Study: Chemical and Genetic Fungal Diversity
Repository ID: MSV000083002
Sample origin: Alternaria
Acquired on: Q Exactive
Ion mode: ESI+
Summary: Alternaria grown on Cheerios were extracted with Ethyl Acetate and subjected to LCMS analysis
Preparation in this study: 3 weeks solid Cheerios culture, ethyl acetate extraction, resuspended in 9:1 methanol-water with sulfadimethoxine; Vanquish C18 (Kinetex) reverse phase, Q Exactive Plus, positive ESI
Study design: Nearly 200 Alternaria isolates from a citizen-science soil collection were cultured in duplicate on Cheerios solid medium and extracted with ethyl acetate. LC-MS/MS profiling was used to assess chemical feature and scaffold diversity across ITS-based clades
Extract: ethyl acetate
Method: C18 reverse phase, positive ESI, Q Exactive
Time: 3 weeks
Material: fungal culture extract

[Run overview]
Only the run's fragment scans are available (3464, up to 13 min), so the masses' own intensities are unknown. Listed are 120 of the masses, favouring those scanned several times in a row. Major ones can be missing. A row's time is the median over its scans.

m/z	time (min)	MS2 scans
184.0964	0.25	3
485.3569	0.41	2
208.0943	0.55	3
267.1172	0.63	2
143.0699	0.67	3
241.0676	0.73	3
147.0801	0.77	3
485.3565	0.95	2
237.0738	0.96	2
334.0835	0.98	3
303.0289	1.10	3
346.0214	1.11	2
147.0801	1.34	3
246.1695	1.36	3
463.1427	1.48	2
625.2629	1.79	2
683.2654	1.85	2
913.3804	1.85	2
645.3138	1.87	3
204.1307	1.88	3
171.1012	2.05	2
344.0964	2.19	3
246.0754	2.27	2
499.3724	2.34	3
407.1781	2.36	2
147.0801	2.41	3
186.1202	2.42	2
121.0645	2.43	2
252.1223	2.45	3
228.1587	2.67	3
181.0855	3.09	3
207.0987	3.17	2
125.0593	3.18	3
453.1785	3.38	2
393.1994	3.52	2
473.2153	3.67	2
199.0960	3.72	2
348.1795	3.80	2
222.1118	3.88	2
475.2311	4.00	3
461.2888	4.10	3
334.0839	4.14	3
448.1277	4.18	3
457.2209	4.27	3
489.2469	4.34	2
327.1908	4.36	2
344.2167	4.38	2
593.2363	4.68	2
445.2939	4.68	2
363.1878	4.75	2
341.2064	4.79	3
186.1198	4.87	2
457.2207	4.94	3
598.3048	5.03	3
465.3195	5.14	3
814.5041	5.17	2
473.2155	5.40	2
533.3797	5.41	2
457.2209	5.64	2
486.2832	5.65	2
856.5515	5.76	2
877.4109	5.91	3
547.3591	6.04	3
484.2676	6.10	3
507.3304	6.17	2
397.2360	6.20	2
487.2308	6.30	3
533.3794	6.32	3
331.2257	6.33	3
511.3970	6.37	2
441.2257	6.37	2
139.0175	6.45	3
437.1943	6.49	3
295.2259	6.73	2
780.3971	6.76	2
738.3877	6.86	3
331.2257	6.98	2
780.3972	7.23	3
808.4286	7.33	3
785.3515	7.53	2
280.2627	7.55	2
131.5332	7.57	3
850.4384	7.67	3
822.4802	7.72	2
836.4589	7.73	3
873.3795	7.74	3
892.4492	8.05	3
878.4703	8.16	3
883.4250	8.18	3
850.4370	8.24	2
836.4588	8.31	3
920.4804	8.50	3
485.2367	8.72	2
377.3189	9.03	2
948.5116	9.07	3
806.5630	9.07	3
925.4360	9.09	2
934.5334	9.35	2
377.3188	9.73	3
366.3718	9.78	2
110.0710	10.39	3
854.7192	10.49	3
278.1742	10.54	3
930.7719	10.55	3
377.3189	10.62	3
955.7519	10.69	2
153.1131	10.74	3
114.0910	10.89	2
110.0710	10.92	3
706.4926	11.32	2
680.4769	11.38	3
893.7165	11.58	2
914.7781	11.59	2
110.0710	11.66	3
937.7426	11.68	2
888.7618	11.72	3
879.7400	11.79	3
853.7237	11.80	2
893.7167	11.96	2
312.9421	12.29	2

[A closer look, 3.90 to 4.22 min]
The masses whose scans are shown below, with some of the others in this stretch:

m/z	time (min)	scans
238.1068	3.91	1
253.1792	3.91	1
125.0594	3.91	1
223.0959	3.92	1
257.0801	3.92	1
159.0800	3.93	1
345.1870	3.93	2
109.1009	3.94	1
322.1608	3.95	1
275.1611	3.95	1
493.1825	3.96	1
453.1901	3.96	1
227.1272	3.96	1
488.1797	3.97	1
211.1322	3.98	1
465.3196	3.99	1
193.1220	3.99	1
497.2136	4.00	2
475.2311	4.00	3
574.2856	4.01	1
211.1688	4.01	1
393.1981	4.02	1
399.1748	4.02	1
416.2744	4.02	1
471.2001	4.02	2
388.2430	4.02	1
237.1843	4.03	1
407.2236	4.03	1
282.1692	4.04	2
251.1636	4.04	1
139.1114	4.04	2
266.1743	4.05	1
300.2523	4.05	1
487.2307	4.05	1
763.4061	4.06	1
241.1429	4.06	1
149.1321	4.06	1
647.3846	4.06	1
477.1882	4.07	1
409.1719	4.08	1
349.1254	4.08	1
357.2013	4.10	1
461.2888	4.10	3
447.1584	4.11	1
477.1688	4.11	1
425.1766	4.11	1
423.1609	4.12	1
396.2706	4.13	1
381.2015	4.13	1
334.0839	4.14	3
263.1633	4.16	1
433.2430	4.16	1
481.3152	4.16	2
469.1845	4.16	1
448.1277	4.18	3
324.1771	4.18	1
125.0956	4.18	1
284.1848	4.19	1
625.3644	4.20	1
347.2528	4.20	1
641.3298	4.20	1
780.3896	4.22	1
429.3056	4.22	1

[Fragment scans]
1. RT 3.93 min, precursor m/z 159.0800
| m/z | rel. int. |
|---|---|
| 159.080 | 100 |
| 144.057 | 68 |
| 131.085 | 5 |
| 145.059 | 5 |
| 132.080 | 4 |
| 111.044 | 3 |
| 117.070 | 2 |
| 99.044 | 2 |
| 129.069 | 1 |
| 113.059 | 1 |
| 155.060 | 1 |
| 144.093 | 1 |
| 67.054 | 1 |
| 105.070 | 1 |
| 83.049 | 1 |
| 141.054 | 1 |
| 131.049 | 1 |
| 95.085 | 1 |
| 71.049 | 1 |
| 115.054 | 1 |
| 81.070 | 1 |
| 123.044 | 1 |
Ion C11H11O+, likely [M+H]+ of C11H10O; structure open. (p = 0.98).
Possible structures for C11H10O [M+H]+ (probability): 2-methoxynaphthalene, COc1ccc2ccccc2c1 0.13; 1-methoxynaphthalene, COc1cccc2ccccc12 0.08; none of these 0.79
Peak assignments: 159.080: C11H11O+ (precursor); 144.057: C10H8O+•; 131.085: C10H11+

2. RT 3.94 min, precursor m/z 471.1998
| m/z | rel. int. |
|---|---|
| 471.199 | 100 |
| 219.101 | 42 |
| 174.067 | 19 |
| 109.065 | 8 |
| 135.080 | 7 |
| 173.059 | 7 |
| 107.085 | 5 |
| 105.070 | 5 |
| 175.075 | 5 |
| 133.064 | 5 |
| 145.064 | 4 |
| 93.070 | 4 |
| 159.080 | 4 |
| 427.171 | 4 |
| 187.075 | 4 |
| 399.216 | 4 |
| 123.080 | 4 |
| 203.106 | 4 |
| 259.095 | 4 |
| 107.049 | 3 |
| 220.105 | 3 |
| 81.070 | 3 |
Composition C26H31O8+; not identified further. (p = 0.99).
Peak assignments: 471.199: C26H31O8+ (precursor); 399.216: C24H31O5+; 259.095: C15H15O4+; 219.101: C13H15O3+; 203.106: C13H15O2+; 187.075: C12H11O2+; 175.075: C11H11O2+; 174.067: C11H10O2+•; 173.059: C11H9O2+; 159.080: C11H11O+; 145.064: C10H9O+; 135.080: C9H11O+; 133.064: C9H9O+; 123.080: C8H11O+; 109.065: C7H9O+; 107.085: C8H11+; 107.049: C7H7O+; 105.070: C8H9+; 93.070: C7H9+; 81.070: C6H9+

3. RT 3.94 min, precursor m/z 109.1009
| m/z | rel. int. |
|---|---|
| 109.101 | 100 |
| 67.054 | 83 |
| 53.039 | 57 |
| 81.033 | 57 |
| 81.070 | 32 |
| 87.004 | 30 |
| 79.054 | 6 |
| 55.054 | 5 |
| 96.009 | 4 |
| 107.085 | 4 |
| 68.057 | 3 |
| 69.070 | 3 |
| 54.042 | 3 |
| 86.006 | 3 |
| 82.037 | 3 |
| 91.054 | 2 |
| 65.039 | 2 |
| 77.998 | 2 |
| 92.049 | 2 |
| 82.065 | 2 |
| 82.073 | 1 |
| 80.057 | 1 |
Composition C8H13+; not identified further. (p = 1.00).
Peak assignments: 109.101: C8H13+ (precursor); 81.070: C6H9+; 79.054: C6H7+; 67.054: C5H7+; 55.054: C4H7+; 53.039: C4H5+

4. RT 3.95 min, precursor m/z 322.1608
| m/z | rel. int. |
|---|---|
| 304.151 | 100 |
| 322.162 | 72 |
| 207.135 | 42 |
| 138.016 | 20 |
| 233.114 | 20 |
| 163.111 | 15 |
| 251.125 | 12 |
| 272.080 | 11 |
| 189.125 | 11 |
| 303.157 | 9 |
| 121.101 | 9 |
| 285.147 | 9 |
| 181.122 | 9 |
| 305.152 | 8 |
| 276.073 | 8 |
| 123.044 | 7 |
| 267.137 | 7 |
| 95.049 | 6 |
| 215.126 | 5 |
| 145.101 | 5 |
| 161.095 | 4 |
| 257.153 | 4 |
Ion C15H25NNaO5+, likely [M+Na]+ of C15H25NO5; structure open. A better scan would help confirm this. (p = 0.76).
Peak assignments: 322.162: C15H25NNaO5+ (precursor); 304.151: C15H23NNaO4+; 251.125: C12H20NaO4+; 233.114: C12H18NaO3+; 215.126: C11H19O4+; 207.135: C11H20NaO2+; 189.125: C11H18NaO+; 181.122: C11H17O2+; 163.111: C11H15O+; 161.095: C11H13O+; 145.101: C11H13+; 138.016: C4H5NNaO3+; 123.044: C7H7O2+; 121.101: C9H13+; 95.049: C6H7O+

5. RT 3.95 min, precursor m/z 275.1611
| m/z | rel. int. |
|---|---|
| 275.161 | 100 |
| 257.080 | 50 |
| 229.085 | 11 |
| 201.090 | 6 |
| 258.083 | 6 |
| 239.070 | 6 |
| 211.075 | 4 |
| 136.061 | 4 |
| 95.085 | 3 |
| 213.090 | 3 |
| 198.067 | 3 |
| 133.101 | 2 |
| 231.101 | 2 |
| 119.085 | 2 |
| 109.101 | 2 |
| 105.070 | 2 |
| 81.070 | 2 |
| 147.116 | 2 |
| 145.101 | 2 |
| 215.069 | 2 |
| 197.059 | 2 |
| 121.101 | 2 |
Composition C15H24NaO3+; not identified further. This ion alone may not settle the call.

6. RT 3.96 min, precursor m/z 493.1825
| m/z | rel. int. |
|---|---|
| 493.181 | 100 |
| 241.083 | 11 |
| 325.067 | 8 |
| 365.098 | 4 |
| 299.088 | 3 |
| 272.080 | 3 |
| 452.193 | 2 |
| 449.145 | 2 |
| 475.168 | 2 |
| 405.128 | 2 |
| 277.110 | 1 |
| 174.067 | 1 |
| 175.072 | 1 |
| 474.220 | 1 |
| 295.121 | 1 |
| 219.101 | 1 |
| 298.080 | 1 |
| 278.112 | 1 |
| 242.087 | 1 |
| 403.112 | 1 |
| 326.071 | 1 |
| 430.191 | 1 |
Ion C26H30NaO8+, likely [M+Na]+ of C26H30O8; structure open. This ion alone may not settle the call. (p = 0.83).
Peak assignments: 493.181: C26H30NaO8+ (precursor); 365.098: C19H18NaO6+; 325.067: C16H14NaO6+; 299.088: C15H16NaO5+; 272.080: C17H13NaO2+•; 241.083: C13H14NaO3+; 219.101: C13H15O3+; 175.072: C9H12NaO2+; 174.067: C11H10O2+•

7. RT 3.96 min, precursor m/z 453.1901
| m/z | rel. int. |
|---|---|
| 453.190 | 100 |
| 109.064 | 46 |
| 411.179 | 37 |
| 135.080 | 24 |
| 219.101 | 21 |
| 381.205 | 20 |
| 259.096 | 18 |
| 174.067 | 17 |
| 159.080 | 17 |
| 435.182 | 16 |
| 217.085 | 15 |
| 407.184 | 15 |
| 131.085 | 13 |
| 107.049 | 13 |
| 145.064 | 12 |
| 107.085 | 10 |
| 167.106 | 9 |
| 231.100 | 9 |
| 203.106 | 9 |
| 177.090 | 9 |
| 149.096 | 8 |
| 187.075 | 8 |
Ion C26H29O7+, likely [M+H]+ of C26H28O7; structure open. (p = 0.84).
Peak assignments: 453.190: C26H29O7+ (precursor); 411.179: C24H27O6+; 407.184: C25H27O5+; 381.205: C24H29O4+; 259.096: C15H15O4+; 231.100: C14H15O3+; 219.101: C13H15O3+; 217.085: C13H13O3+; 203.106: C13H15O2+; 187.075: C12H11O2+; 177.090: C11H13O2+; 174.067: C11H10O2+•; 167.106: C10H15O2+; 159.080: C11H11O+; 149.096: C10H13O+; 145.064: C10H9O+; 135.080: C9H11O+; 131.085: C10H11+; 109.064: C7H9O+; 107.085: C8H11+; 107.049: C7H7O+

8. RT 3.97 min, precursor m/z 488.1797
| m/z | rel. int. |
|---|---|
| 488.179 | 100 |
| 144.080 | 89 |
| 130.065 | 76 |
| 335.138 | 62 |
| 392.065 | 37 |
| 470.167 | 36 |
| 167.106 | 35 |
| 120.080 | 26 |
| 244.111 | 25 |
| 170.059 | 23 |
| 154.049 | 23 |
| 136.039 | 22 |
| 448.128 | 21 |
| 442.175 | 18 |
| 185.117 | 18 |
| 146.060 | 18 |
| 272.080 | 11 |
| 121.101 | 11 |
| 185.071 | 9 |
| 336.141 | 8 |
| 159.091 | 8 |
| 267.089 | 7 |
Ion C27H26N3O6+, likely [M+H]+ of C27H25N3O6; structure open. (p = 0.97). Likely class: Carboxylic acids and derivatives.
Peak assignments: 488.179: C27H26N3O6+ (precursor); 442.175: C26H24N3O4+; 335.138: C20H19N2O3+; 244.111: C18H14N+; 185.117: C10H17O3+; 185.071: C11H9N2O+; 170.059: C11H8NO+; 167.106: C10H15O2+; 159.091: C10H11N2+; 154.049: C7H8NO3+; 146.060: C9H8NO+; 144.080: C10H10N+; 136.039: C7H6NO2+; 130.065: C9H8N+; 121.101: C9H13+; 120.080: C8H10N+

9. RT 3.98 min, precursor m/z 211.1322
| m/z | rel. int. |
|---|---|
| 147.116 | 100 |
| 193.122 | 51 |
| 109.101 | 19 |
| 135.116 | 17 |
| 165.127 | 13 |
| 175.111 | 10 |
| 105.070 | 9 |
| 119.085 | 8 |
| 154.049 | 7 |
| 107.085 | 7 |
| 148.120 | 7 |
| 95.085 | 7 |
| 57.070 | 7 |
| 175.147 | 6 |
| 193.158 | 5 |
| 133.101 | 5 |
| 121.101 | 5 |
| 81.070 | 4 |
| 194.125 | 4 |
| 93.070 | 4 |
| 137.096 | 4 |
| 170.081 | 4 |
Ion C12H19O3+, likely [M+H]+ of C12H18O3; structure open. A better scan would help confirm this. (p = 0.80).
Possible structures for C12H18O3 [M+H]+ (probability): Jasmonic acid, CCC=CCC1C(=O)CCC1CC(=O)O 0.15; none of these 0.85
Peak assignments: 193.122: C12H17O2+; 175.111: C12H15O+; 165.127: C11H17O+; 147.116: C11H15+; 135.116: C10H15+; 133.101: C10H13+; 121.101: C9H13+; 119.085: C9H11+; 109.101: C8H13+; 107.085: C8H11+; 105.070: C8H9+; 95.085: C7H11+; 81.070: C6H9+; 57.070: C4H9+

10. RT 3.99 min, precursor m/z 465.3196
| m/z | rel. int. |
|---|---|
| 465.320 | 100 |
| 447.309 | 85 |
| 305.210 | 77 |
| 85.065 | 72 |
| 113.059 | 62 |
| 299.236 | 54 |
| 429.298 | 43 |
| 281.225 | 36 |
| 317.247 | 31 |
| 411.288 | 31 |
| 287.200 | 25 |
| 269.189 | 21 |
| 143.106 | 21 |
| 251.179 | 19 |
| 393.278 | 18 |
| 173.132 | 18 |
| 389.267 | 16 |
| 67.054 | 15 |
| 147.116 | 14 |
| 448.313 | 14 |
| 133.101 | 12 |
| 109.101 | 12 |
Composition C27H45O6+; not identified further. (p = 1.00). Likely class: Steroids and steroid derivatives.
Peak assignments: 465.320: C27H45O6+ (precursor); 447.309: C27H43O5+; 429.298: C27H41O4+; 411.288: C27H39O3+; 393.278: C27H37O2+; 389.267: C24H37O4+; 317.247: C21H33O2+; 305.210: C19H29O3+; 299.236: C21H31O+; 287.200: C19H27O2+; 251.179: C19H23+; 173.132: C13H17+; 147.116: C11H15+; 143.106: C8H15O2+; 133.101: C10H13+; 113.059: C6H9O2+; 109.101: C8H13+; 85.065: C5H9O+; 67.054: C5H7+

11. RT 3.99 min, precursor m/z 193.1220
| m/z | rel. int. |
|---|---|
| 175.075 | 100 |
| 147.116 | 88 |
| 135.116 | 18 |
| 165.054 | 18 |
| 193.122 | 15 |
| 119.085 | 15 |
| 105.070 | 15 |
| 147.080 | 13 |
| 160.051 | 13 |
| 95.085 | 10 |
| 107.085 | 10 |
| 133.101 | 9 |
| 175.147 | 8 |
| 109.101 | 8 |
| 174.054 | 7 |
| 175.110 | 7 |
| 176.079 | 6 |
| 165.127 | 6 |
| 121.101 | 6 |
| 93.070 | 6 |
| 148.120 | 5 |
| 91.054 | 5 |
Comes out with scan 9, and the two masses fit one molecule, C12H18O3, as [M+H]+ there and [M+H-H2O]+ here. So this ion is probably C12H17O2+.
Peak assignments: 193.122: C12H17O2+ (precursor); 165.127: C11H17O+; 147.116: C11H15+; 147.080: C10H11O+; 135.116: C10H15+; 133.101: C10H13+; 121.101: C9H13+; 119.085: C9H11+; 109.101: C8H13+; 107.085: C8H11+; 105.070: C8H9+; 95.085: C7H11+; 93.070: C7H9+; 91.054: C7H7+

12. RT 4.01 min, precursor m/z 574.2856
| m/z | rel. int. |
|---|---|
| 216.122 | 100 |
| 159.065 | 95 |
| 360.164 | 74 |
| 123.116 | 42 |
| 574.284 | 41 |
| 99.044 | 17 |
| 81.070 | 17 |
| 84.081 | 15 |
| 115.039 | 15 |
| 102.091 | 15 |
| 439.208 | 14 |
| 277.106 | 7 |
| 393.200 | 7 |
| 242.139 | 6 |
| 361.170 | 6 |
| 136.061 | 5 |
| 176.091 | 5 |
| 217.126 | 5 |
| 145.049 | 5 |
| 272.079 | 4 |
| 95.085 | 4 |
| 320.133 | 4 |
Best ion formula, uncertain: C27H44NO12+. (p = 0.78).
Peak assignments: 574.284: C27H44NO12+ (precursor); 360.164: C16H26NO8+; 277.106: C15H17O5+; 242.139: C12H20NO4+; 216.122: C10H18NO4+; 176.091: C7H14NO4+; 159.065: C7H11O4+; 145.049: C6H9O4+; 123.116: C9H15+; 115.039: C5H7O3+; 102.091: C5H12NO+; 99.044: C5H7O2+; 95.085: C7H11+; 84.081: C5H10N+; 81.070: C6H9+

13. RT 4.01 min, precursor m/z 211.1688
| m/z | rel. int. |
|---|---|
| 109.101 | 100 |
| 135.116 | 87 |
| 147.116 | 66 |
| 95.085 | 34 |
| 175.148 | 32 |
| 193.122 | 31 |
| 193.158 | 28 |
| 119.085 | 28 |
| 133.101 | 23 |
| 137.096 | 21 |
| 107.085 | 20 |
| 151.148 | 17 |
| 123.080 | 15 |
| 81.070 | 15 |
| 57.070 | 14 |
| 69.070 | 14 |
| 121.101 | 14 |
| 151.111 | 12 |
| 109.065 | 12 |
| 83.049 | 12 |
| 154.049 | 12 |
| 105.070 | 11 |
Ion C13H23O2+, likely [M+H]+ of C13H22O2; structure open. (p = 0.82).
Peak assignments: 193.158: C13H21O+; 175.148: C13H19+; 151.148: C11H19+; 151.111: C10H15O+; 147.116: C11H15+; 137.096: C9H13O+; 135.116: C10H15+; 133.101: C10H13+; 123.080: C8H11O+; 121.101: C9H13+; 109.101: C8H13+; 109.065: C7H9O+; 107.085: C8H11+; 105.070: C8H9+; 95.085: C7H11+; 83.049: C5H7O+; 81.070: C6H9+; 69.070: C5H9+; 57.070: C4H9+

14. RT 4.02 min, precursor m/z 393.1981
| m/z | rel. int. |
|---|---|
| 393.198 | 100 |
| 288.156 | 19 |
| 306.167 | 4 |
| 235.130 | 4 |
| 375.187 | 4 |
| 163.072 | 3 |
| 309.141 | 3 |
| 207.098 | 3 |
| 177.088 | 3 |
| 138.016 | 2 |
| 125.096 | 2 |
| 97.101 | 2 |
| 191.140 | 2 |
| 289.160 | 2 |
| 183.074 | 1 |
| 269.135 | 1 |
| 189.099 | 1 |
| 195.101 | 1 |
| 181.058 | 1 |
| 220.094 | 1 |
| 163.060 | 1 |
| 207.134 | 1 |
Best ion formula, uncertain: C18H30N2NaO6+. (p = 0.62).
Peak assignments: 393.198: C18H30N2NaO6+ (precursor); 375.187: C18H28N2NaO5+; 309.141: C13H22N2NaO5+; 306.167: C15H25NNaO4+; 288.156: C15H23NNaO3+; 269.135: C12H22NaO5+; 235.130: C12H20NaO3+; 220.094: C10H15NNaO3+; 207.134: C8H19N2O4+; 207.098: C10H16NaO3+; 195.101: C11H15O3+; 191.140: C11H20NaO+; 189.099: C9H14N2NaO+; 183.074: C6H12N2NaO3+; 181.058: C6H10N2NaO3+; 177.088: C9H14NaO2+; 163.072: C8H12NaO2+; 163.060: C6H11O5+; 138.016: C4H5NNaO3+; 125.096: C8H13O+; 97.101: C7H13+

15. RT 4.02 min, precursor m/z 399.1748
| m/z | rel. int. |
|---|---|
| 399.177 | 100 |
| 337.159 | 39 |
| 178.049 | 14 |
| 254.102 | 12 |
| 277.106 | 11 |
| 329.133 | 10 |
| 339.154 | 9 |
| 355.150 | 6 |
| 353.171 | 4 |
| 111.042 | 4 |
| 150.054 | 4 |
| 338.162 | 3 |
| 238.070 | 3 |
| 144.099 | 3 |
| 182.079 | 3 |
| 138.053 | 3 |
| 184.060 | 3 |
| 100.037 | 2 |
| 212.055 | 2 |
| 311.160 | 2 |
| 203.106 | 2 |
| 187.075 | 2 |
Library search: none. Candidate ion formulas, none certain: C18H27N2O8+, score 0.86. If right, neutral C18H26N2O8, [M+H]+. Under C18H27N2O8+: peaks explained: 355.150 C16H23N2O7+, 353.171 C17H25N2O6+, 339.154 C16H23N2O6+, 329.133 C14H21N2O7+, 311.160 C15H23N2O5+, 277.106 C15H17O5+, 254.102 C12H16NO5+, 238.070 C11H12NO5+, 212.055 C9H10NO5+, 203.106 C13H15O2+, 187.075 C12H11O2+, 184.060 C8H10NO4+, 178.049 C9H8NO3+, 150.054 C8H8NO2+. Mass differences fit C2H4O2 to 339.154.

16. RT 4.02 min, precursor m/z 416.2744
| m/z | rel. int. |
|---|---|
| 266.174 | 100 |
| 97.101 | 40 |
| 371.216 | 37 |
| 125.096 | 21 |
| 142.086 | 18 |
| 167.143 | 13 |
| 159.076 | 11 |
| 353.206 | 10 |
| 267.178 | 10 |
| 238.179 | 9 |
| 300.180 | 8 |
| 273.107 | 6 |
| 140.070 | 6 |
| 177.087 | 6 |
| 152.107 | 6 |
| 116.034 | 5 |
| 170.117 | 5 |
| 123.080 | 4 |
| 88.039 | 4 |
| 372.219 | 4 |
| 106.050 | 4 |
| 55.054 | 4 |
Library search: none. Candidate ion formulas, none certain: C20H38N3O6+, score 0.48. Mass differences fit C2H7N to 371.216. By mass alone: 167.143 C11H19O+, 159.076 C6H11N2O3+, 152.107 C9H14NO+, 142.086 C7H12NO2+, 140.070 C7H10NO2+, 125.096 C8H13O+, 97.101 C7H13+.

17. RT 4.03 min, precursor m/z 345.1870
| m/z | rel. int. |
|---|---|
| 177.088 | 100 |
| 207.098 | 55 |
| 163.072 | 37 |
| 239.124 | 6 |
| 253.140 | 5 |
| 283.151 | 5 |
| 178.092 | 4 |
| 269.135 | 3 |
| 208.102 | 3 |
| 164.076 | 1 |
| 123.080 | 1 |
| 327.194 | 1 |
Best ion formula, uncertain: C13H25N6O5+. This ion alone may not settle the call. (p = 0.75).
Peak assignments: 283.151: C11H19N6O3+; 253.140: C10H17N6O2+; 239.124: C9H15N6O2+; 177.088: C7H9N6+; 163.072: C6H7N6+

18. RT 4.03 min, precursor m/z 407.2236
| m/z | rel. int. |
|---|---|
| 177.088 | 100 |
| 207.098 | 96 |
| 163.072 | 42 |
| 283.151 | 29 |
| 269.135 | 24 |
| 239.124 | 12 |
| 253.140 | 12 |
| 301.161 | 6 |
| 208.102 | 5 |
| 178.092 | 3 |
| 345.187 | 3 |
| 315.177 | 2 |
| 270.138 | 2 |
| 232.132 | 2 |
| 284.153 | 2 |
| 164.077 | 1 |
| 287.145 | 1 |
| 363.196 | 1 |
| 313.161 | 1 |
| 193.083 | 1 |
Ion C15H31N6O7+, likely [M+H]+ of C15H30N6O7; structure open. (p = 0.75).
Possible structures for C15H30N6O7 [M+H]+ (probability): COCOCN(COC)c1nc(N(CO)COC)nc(N(COC)COC)n1 0.49; none of these 0.51
Peak assignments: 301.161: C11H21N6O4+; 207.098: C8H11N6O+; 177.088: C7H9N6+; 163.072: C6H7N6+

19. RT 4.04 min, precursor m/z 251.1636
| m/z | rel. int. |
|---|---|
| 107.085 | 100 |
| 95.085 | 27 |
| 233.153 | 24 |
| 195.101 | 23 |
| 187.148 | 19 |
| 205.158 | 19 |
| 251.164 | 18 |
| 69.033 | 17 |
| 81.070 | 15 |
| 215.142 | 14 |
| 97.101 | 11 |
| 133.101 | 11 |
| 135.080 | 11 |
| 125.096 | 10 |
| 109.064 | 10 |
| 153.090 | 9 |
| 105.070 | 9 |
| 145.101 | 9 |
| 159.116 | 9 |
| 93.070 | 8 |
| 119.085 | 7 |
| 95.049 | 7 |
Ion C15H23O3+, likely [M+H]+ of C15H22O3; structure open. (p = 0.92).
Peak assignments: 251.164: C15H23O3+ (precursor); 233.153: C15H21O2+; 215.142: C15H19O+; 205.158: C14H21O+; 195.101: C11H15O3+; 187.148: C14H19+; 159.116: C12H15+; 153.090: C9H13O2+; 145.101: C11H13+; 135.080: C9H11O+; 133.101: C10H13+; 125.096: C8H13O+; 119.085: C9H11+; 109.064: C7H9O+; 107.085: C8H11+; 105.070: C8H9+; 97.101: C7H13+; 95.085: C7H11+; 95.049: C6H7O+; 93.070: C7H9+; 81.070: C6H9+; 69.033: C4H5O+

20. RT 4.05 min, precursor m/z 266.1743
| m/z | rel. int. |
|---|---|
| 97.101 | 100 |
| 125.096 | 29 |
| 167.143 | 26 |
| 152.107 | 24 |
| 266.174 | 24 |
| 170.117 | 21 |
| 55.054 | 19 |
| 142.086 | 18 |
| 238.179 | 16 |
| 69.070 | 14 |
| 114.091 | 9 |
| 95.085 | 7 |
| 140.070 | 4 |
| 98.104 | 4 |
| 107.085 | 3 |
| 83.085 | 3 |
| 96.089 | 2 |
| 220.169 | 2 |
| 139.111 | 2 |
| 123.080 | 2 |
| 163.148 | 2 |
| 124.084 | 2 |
Composition C15H24NO3+; not identified further. (p = 0.99).
Peak assignments: 266.174: C15H24NO3+ (precursor); 238.179: C14H24NO2+; 170.117: C9H16NO2+; 167.143: C11H19O+; 152.107: C9H14NO+; 142.086: C7H12NO2+; 140.070: C7H10NO2+; 125.096: C8H13O+; 114.091: C6H12NO+; 97.101: C7H13+; 95.085: C7H11+; 69.070: C5H9+; 55.054: C4H7+

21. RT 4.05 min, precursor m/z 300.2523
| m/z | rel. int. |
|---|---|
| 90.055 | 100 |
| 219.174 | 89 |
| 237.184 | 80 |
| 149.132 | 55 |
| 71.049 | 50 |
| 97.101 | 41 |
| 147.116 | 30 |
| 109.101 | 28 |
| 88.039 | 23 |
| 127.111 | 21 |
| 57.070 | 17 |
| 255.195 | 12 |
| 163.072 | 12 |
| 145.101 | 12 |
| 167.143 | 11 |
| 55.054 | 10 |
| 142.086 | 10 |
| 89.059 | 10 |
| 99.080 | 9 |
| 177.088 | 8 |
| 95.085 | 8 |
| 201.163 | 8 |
Formula only (level 4): C17H33NO3, [M+H]+.
Peak assignments: 255.195: C15H27O3+; 237.184: C15H25O2+; 219.174: C15H23O+; 201.163: C15H21+; 167.143: C11H19O+; 149.132: C11H17+; 147.116: C11H15+; 145.101: C11H13+; 142.086: C7H12NO2+; 127.111: C8H15O+; 109.101: C8H13+; 99.080: C6H11O+; 97.101: C7H13+; 95.085: C7H11+; 90.055: C3H8NO2+; 88.039: C3H6NO2+; 71.049: C4H7O+; 57.070: C4H9+; 55.054: C4H7+

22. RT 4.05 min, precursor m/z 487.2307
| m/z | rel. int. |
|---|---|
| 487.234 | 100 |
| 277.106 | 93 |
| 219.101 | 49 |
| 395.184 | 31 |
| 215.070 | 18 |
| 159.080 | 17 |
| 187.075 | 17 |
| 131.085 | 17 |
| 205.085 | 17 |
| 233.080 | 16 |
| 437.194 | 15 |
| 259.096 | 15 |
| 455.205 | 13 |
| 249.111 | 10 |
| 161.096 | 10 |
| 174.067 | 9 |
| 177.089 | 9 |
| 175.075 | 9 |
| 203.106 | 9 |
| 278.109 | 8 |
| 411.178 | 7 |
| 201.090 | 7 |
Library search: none. Candidate ion formulas, none certain: C27H35O8+, score 0.85. Under C27H35O8+: fragments: 455.205 C26H31O7+, 437.194 C26H29O6+, 411.178 C24H27O6+, 395.184 C24H27O5+, 277.106 C15H17O5+, 259.096 C15H15O4+, 249.111 C14H17O4+, 233.080 C13H13O4+, 219.101 C13H15O3+, 215.070 C13H11O3+, 205.085 C12H13O3+, 203.106 C13H15O2+, 201.090 C13H13O2+, 187.075 C12H11O2+, 175.075 C11H11O2+, 161.096 C11H13O+, 159.080 C11H11O+, 131.085 C10H11+. Mass differences fit CH4O to 455.205.

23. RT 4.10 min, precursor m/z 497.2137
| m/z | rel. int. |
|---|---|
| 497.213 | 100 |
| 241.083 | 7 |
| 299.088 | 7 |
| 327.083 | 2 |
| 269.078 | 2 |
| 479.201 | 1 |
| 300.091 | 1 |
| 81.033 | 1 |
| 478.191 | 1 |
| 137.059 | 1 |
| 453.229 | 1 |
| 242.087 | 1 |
Ion C26H34NaO8+, likely [M+Na]+ of C26H34O8; structure open. (p = 0.97).
Peak assignments: 497.213: C26H34NaO8+ (precursor); 479.201: C26H32NaO7+; 327.083: C16H16NaO6+; 299.088: C15H16NaO5+; 269.078: C14H14NaO4+; 241.083: C13H14NaO3+; 137.059: C8H9O2+; 81.033: C5H5O+

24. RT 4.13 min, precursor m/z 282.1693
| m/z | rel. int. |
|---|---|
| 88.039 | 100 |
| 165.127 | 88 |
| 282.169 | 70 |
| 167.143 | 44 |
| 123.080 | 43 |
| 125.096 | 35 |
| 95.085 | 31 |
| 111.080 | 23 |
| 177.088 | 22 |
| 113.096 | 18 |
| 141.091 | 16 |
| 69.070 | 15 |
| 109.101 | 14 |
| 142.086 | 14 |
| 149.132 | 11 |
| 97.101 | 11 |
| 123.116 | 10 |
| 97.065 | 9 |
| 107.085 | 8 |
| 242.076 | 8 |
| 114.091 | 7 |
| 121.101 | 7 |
Composition C15H24NO4+; not identified further. (p = 0.99). Likely class: Carboxylic acids and derivatives.
Peak assignments: 282.169: C15H24NO4+ (precursor); 167.143: C11H19O+; 165.127: C11H17O+; 149.132: C11H17+; 142.086: C7H12NO2+; 141.091: C8H13O2+; 125.096: C8H13O+; 123.116: C9H15+; 123.080: C8H11O+; 121.101: C9H13+; 114.091: C6H12NO+; 113.096: C7H13O+; 111.080: C7H11O+; 109.101: C8H13+; 107.085: C8H11+; 97.101: C7H13+; 97.065: C6H9O+; 95.085: C7H11+; 88.039: C3H6NO2+; 69.070: C5H9+

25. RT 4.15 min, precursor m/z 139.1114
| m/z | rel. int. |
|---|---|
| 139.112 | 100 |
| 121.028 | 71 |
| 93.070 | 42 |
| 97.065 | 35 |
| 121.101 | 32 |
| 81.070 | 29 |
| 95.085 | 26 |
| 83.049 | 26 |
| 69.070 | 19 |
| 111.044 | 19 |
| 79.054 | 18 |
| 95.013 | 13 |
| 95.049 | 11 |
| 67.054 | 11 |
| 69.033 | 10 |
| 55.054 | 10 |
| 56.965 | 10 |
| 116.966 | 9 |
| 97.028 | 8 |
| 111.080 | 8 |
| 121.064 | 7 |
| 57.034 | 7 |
Ion C9H15O+, likely [M+H]+ of C9H14O; structure open. (p = 0.91).
Peak assignments: 139.112: C9H15O+ (precursor); 121.101: C9H13+; 111.080: C7H11O+; 97.065: C6H9O+; 95.085: C7H11+; 95.049: C6H7O+; 93.070: C7H9+; 83.049: C5H7O+; 81.070: C6H9+; 79.054: C6H7+; 69.070: C5H9+; 69.033: C4H5O+; 67.054: C5H7+; 57.034: C3H5O+; 55.054: C4H7+

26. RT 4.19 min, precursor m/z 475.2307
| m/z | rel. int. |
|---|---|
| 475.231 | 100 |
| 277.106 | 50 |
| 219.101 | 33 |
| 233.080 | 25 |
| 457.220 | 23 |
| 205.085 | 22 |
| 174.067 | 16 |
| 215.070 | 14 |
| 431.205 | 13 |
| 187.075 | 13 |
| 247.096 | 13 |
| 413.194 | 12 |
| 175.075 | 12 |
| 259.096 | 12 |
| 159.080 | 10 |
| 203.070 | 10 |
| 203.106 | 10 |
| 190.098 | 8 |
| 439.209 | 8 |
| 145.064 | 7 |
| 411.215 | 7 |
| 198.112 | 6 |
Comes out with scan 23, and together they fit one molecule, C26H34O8, as [M+Na]+ there and [M+H]+ here. So this ion is probably C26H35O8+.
Peak assignments: 475.231: C26H35O8+ (precursor); 457.220: C26H33O7+; 439.209: C26H31O6+; 431.205: C24H31O7+; 413.194: C24H29O6+; 411.215: C25H31O5+; 277.106: C15H17O5+; 259.096: C15H15O4+; 247.096: C14H15O4+; 233.080: C13H13O4+; 219.101: C13H15O3+; 215.070: C13H11O3+; 205.085: C12H13O3+; 203.106: C13H15O2+; 203.070: C12H11O3+; 190.098: C12H14O2+•; 187.075: C12H11O2+; 175.075: C11H11O2+; 174.067: C11H10O2+•; 159.080: C11H11O+; 145.064: C10H9O+

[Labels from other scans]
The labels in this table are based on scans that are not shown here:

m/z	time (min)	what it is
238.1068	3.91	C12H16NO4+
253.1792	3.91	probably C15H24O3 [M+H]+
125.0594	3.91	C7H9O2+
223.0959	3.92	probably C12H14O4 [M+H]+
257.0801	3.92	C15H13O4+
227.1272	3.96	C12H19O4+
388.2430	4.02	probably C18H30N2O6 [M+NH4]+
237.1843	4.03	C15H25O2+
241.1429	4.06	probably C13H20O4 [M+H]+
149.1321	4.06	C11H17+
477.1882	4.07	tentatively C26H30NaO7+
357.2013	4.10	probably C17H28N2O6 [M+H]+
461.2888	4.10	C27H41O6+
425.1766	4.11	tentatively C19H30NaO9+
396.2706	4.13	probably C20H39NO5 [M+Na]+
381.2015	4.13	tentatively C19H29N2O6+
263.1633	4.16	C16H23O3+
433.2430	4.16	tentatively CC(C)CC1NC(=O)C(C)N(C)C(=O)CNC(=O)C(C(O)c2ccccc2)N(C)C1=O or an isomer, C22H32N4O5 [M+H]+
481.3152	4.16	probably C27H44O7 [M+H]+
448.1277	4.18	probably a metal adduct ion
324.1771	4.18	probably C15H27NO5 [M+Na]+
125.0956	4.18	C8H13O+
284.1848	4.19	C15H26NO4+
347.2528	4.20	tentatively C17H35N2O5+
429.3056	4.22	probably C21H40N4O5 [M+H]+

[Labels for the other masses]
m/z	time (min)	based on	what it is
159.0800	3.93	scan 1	probably C11H10O [M+H]+
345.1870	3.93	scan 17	tentatively C13H25N6O5+
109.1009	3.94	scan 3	C8H13+
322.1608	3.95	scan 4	probably C15H25NO5 [M+Na]+
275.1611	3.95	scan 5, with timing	probably [M+Na]+ of the molecule that gives 253.1792 (C15H24O3)
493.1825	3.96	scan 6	probably C26H30O8 [M+Na]+
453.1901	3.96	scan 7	probably C26H28O7 [M+H]+
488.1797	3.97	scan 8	probably C27H25N3O6 [M+H]+
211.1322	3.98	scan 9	probably C12H18O3 [M+H]+
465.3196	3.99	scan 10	C27H45O6+
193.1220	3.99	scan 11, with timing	probably [M+H-H2O]+ of the molecule that gives 211.1322 (C12H18O3)
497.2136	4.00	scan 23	probably C26H34O8 [M+Na]+
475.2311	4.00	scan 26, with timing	probably [M+H]+ of the molecule that gives 497.2136 (C26H34O8)
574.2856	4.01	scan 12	tentatively C27H44NO12+
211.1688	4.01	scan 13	probably C13H22O2 [M+H]+
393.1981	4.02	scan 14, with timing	probably [M+Na]+ of the molecule that gives 388.2430 (C18H30N2O6)
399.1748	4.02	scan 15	no label
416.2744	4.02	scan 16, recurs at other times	no label (perhaps background, or a peak's tail)
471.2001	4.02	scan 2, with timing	probably [M+H]+ of the molecule that gives 493.1825 (C26H30O8)
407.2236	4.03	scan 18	probably C15H30N6O7 [M+H]+
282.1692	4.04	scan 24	C15H24NO4+
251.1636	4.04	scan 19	probably C15H22O3 [M+H]+
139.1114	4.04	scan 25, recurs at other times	probably C9H14O [M+H]+ (perhaps background, or a peak's tail)
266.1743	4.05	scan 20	C15H24NO3+
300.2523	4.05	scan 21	probably C17H33NO3 [M+H]+
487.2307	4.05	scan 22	no label
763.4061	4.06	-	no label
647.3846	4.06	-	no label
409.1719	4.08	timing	probably [M+K]+ of the molecule that gives 388.2430 (C18H30N2O6)
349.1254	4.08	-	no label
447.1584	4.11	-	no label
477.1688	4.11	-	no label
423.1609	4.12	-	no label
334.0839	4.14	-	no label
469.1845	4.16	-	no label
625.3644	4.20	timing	probably [2M+Na]+ of the molecule that gives 324.1771 (C15H27NO5)
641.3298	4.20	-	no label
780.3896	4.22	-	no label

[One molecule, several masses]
- At 3.91 min, 2 masses probably come from one molecule, C15H24O3: 253.1792 [M+H]+ and 275.1611 [M+Na]+.
- At 3.96 min, 2 masses probably come from one molecule, C26H30O8: 493.1825 [M+Na]+ and 471.2001 [M+H]+.
- At 3.98 min, 2 masses probably come from one molecule, C12H18O3: 211.1322 [M+H]+ and 193.1220 [M+H-H2O]+.
- At 4.00 min, 2 masses probably come from one molecule, C26H34O8: 497.2136 [M+Na]+ and 475.2311 [M+H]+.
- At 4.02 min, 3 masses probably come from one molecule, C18H30N2O6: 388.2430 [M+NH4]+, 393.1981 [M+Na]+ and 409.1719 [M+K]+.
- At 4.18 min, 2 masses probably come from one molecule, C15H27NO5: 324.1771 [M+Na]+ and 625.3644 [2M+Na]+.